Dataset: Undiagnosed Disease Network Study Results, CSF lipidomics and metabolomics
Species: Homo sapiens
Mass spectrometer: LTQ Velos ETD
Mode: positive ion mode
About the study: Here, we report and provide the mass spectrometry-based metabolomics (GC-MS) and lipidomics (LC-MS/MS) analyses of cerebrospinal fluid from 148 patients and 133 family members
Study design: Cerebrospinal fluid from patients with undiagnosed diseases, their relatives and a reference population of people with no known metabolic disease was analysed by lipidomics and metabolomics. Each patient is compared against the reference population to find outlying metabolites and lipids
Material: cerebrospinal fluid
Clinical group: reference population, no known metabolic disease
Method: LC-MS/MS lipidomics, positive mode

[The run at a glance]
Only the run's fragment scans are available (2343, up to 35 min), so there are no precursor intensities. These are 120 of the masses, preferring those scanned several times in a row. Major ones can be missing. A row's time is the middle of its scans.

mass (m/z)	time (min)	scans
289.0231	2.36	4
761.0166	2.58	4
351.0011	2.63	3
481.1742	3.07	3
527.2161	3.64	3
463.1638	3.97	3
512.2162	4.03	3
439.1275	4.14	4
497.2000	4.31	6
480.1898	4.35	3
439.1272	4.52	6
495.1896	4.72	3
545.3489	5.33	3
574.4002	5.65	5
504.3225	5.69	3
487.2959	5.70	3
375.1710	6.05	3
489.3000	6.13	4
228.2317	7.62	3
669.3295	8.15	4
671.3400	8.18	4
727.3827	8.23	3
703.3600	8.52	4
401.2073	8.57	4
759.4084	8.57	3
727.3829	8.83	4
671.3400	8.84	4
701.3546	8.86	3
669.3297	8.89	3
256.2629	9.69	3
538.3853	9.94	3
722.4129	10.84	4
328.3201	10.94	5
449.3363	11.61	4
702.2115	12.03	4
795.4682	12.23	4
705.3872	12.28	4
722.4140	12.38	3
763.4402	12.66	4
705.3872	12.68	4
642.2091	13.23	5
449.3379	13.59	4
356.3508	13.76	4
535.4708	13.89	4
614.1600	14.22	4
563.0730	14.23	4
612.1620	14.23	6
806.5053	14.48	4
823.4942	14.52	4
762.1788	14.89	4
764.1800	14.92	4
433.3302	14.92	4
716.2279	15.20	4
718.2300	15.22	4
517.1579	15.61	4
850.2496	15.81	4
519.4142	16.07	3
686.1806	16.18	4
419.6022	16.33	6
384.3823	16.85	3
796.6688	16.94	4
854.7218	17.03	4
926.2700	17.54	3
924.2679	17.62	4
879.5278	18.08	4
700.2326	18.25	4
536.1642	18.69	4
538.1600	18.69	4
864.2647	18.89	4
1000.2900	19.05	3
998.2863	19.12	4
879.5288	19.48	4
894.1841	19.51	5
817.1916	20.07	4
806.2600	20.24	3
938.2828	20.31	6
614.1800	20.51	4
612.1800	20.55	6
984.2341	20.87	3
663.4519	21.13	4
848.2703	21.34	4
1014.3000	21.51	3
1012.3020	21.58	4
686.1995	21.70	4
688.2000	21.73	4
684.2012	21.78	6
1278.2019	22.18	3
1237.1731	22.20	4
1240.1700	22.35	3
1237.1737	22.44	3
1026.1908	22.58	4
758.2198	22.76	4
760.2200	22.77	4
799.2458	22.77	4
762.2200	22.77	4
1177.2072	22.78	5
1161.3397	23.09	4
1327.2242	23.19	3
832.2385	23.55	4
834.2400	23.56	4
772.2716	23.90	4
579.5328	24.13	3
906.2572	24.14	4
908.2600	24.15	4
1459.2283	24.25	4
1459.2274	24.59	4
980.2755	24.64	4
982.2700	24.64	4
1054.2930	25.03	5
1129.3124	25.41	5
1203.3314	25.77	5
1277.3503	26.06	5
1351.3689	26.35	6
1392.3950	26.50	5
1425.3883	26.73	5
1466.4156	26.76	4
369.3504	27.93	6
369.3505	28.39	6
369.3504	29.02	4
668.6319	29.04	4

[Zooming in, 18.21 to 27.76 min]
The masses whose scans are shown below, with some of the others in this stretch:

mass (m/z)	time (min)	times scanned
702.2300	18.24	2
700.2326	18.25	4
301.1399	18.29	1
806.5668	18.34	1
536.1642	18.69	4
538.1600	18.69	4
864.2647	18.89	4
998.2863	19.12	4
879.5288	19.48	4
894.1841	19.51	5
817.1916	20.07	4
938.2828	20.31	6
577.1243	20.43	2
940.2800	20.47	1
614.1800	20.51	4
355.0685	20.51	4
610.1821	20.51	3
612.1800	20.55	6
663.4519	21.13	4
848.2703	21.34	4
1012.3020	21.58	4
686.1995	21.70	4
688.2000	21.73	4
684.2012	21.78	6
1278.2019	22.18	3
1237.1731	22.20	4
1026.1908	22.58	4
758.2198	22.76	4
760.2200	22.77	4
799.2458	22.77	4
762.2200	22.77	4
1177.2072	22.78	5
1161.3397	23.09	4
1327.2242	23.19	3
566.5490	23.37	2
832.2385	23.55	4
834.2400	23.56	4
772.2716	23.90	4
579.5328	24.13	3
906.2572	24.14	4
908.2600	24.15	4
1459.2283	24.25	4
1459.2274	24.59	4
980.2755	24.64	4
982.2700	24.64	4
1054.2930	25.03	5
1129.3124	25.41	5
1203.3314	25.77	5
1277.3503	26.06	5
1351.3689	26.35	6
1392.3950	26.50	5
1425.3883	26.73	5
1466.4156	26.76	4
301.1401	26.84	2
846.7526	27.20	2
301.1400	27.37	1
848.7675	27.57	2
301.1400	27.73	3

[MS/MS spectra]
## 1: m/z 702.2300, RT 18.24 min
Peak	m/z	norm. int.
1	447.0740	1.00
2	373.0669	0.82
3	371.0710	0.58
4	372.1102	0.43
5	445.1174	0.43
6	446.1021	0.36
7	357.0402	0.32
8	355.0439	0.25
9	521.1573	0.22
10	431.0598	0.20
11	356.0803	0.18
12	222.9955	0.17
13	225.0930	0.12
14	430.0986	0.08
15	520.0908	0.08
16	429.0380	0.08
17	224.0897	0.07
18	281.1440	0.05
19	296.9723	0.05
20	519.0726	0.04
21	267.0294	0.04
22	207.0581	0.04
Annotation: Reads as siloxane background ion. This scan alone may not settle the call.

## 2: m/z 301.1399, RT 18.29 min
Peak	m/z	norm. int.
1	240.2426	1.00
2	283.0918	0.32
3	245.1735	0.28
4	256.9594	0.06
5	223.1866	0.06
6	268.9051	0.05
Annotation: The ion is C16H22NaO4+. Another ion of the same compound would help confirm this.

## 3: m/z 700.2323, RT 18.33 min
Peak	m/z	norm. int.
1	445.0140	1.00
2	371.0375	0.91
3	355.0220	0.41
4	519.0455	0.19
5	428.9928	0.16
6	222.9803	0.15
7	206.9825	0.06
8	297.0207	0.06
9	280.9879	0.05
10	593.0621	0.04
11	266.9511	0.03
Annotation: Reads as siloxane background ion. This scan alone may not settle the call.

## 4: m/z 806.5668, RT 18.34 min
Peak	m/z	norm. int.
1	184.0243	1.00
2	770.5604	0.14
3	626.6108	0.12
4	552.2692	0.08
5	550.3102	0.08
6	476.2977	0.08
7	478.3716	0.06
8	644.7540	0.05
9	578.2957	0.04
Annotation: C46H81NO8P+; most likely C46H80NO8P as [M+H]+. No structure assigned.
Peak formulas, by exact mass:
m/z 184.0243 C7H6NO5+

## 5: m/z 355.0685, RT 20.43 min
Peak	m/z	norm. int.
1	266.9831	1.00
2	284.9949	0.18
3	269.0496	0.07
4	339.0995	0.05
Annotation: Reads as siloxane background ion. This scan alone may not settle the call.

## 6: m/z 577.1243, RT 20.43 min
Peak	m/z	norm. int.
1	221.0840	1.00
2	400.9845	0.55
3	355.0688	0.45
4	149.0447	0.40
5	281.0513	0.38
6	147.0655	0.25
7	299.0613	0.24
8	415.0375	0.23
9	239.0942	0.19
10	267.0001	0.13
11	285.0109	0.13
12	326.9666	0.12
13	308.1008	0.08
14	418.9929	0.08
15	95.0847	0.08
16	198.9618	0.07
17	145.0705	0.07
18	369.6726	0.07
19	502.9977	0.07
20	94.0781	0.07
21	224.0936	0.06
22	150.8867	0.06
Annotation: Low-mass fragments fit 149.0447 C5H9O5+, 147.0655 C6H11O4+.

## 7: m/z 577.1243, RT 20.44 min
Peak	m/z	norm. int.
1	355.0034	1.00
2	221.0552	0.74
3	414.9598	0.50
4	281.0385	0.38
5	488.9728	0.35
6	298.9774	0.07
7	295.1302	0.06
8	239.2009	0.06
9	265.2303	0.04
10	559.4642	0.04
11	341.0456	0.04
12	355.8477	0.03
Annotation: Reads as siloxane background ion. This scan alone may not settle the call.

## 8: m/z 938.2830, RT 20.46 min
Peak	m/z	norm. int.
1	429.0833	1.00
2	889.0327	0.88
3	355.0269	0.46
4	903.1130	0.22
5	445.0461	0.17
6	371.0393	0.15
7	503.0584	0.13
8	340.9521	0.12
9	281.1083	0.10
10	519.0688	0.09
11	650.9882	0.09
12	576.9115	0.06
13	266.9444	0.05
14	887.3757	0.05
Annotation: Reads as siloxane background ion. This scan alone may not settle the call.

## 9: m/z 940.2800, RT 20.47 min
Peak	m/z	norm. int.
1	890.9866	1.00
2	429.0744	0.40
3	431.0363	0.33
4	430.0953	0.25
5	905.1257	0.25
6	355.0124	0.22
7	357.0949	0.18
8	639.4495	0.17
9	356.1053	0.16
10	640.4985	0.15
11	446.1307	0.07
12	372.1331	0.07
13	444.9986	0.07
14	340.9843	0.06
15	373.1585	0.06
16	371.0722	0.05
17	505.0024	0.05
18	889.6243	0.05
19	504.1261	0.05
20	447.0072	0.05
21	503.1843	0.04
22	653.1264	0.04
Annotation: Reads as siloxane background ion. This scan alone may not settle the call.

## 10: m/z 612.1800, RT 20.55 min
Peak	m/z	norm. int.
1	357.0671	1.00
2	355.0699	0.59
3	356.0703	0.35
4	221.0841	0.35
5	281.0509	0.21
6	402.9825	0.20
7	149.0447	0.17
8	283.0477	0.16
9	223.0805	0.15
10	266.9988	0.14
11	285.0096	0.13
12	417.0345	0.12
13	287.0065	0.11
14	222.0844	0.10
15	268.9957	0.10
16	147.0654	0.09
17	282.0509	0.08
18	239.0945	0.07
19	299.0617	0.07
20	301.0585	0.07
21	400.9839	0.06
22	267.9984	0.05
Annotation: Low-mass fragments fit 149.0447 C5H9O5+, 147.0654 C6H11O4+.

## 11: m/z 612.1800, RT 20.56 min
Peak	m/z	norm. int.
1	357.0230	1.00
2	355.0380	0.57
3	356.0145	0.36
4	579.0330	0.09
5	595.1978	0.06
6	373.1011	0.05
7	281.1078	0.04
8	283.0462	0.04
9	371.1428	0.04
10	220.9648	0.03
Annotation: Reads as siloxane background ion. This scan alone may not settle the call.

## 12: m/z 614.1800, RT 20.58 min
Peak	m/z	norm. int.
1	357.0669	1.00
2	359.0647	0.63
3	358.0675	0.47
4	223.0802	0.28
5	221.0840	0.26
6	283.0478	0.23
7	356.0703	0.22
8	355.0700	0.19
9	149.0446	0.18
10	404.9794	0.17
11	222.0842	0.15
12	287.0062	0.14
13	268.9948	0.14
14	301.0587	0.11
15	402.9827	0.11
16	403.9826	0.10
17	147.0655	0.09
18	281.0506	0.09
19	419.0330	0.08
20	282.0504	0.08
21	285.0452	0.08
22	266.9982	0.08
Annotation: Low-mass fragments fit 149.0446 C5H9O5+, 147.0655 C6H11O4+.

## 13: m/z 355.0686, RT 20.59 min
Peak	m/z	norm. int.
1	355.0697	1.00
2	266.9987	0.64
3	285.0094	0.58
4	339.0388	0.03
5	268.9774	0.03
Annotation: Reads as siloxane background ion.

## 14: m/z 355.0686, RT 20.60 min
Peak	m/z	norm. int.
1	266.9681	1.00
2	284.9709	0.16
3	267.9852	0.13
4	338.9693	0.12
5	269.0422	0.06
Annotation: Reads as inorganic or metal-containing ion.

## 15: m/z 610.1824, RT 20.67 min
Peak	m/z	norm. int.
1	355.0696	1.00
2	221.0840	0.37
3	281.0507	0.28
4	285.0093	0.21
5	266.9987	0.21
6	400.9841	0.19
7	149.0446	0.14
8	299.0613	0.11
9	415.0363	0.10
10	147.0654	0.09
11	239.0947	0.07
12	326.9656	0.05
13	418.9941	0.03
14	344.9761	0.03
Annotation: Low-mass fragments fit 149.0446 C5H9O5+, 147.0654 C6H11O4+.

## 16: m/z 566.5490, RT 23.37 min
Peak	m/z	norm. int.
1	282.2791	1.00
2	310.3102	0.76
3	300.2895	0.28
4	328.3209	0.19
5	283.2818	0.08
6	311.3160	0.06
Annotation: C36H72NO3+; most likely C36H71NO3 as [M+H]+. No structure assigned. Class: Fatty Acyls.
Peak formulas, by exact mass:
m/z 328.3209 C20H42NO2+
m/z 310.3102 C20H40NO+
m/z 300.2895 C18H38NO2+
m/z 282.2791 C18H36NO+
Candidates for C36H71NO3 [M+H]+, with the chance of each:
N-hexadecanoyl-N-(2-hydroxyethyl)octadecanamide, CCCCCCCCCCCCCCCCCC(=O)N(CCO)C(=O)CCCCCCCCCCCCCCC: 0.06
CCCCCCCCCCCCCCCCCC(=O)NCCOC(=O)CCCCCCCCCCCCCCC (in silico): 0.03
CCCCCCCCCCCCCCCCCC(=O)OCCNC(=O)CCCCCCCCCCCCCCC (in silico): 0.03
not listed: 0.88

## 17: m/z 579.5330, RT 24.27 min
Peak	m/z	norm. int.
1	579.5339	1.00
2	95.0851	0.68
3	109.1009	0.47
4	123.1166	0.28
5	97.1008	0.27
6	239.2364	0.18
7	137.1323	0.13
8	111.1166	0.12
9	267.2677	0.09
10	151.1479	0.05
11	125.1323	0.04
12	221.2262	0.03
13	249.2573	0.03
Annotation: The ion is C37H71O4+. Class: Glycerolipids.
Peak formulas, by exact mass:
m/z 579.5339 C37H71O4+ (precursor)
m/z 267.2677 C18H35O+
m/z 249.2573 C18H33+
m/z 239.2364 C16H31O+
m/z 221.2262 C16H29+
m/z 151.1479 C11H19+
m/z 137.1323 C10H17+
m/z 125.1323 C9H17+
m/z 123.1166 C9H15+
m/z 111.1166 C8H15+
m/z 109.1009 C8H13+
m/z 97.1008 C7H13+
m/z 95.0851 C7H11+

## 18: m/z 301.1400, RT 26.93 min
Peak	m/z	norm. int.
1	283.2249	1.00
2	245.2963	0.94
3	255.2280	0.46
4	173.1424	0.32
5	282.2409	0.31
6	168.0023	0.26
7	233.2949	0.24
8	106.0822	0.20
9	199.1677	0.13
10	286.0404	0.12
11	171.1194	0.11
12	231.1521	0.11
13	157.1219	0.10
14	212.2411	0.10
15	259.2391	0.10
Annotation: Tentative composition C16H22NaO4+. This scan alone may not settle the call.

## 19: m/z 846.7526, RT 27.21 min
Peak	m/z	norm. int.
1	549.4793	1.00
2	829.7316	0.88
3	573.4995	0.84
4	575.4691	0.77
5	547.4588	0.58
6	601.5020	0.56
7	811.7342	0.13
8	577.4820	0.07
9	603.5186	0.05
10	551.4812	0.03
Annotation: The ion is C53H100NO6+. This scan alone may not settle the call.

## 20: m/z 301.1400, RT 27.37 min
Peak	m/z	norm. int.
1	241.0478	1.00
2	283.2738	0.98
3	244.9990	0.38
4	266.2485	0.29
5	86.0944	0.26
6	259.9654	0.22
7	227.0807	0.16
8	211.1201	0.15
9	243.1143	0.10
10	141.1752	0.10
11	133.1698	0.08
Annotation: The ion is C16H22NaO4+. This scan alone may not settle the call.

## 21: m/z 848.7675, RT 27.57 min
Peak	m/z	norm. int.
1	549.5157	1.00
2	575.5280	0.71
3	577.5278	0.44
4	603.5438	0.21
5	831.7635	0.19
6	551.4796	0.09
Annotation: The ion is C53H102NO6+. This scan alone may not settle the call.

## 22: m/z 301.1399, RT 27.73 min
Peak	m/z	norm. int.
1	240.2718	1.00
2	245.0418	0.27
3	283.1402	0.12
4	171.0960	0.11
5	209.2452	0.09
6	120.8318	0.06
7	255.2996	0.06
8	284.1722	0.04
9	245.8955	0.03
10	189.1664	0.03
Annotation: Tentative composition C16H22NaO4+. This scan alone may not settle the call.

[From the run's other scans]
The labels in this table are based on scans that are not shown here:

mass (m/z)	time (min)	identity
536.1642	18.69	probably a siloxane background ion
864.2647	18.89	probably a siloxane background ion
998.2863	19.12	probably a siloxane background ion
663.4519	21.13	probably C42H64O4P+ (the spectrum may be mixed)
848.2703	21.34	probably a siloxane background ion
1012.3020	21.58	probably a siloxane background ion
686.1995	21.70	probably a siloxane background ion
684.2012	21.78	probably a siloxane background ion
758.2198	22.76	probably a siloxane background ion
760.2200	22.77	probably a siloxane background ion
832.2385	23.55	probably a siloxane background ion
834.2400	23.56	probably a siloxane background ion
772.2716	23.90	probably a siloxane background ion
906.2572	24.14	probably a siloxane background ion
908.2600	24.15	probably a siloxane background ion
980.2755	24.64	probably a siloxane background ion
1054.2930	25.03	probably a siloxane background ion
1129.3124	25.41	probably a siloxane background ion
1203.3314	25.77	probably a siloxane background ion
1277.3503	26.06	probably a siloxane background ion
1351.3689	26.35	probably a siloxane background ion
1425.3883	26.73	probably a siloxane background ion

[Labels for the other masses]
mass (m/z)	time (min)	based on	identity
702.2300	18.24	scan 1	probably a siloxane background ion
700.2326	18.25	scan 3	probably a siloxane background ion
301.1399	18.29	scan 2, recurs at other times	probably C16H22NaO4+ (perhaps background, or a peak's tail)
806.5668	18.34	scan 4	probably C46H80NO8P [M+H]+
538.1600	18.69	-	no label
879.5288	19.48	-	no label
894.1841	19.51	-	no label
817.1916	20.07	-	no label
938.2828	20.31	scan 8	probably a siloxane background ion
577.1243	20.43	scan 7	probably a siloxane background ion
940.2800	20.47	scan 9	probably a siloxane background ion
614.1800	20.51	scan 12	no label
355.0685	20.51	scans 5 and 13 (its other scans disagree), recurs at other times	probably a siloxane background ion (perhaps background, or a peak's tail)
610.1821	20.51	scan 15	no label
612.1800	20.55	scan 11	probably a siloxane background ion
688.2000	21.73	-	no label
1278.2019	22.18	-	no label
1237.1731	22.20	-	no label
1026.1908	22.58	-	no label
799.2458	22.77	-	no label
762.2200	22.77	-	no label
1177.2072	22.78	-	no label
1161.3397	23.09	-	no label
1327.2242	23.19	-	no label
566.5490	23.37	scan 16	probably C36H71NO3 [M+H]+
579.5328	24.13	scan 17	C37H71O4+
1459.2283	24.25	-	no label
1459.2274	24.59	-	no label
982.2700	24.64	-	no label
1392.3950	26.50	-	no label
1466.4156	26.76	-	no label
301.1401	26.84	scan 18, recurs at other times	tentatively C16H22NaO4+ (perhaps background, or a peak's tail)
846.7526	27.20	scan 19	probably C53H100NO6+
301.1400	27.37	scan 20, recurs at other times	probably C16H22NaO4+ (perhaps background, or a peak's tail)
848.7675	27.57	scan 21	probably C53H102NO6+
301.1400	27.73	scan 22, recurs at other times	tentatively C16H22NaO4+ (perhaps background, or a peak's tail)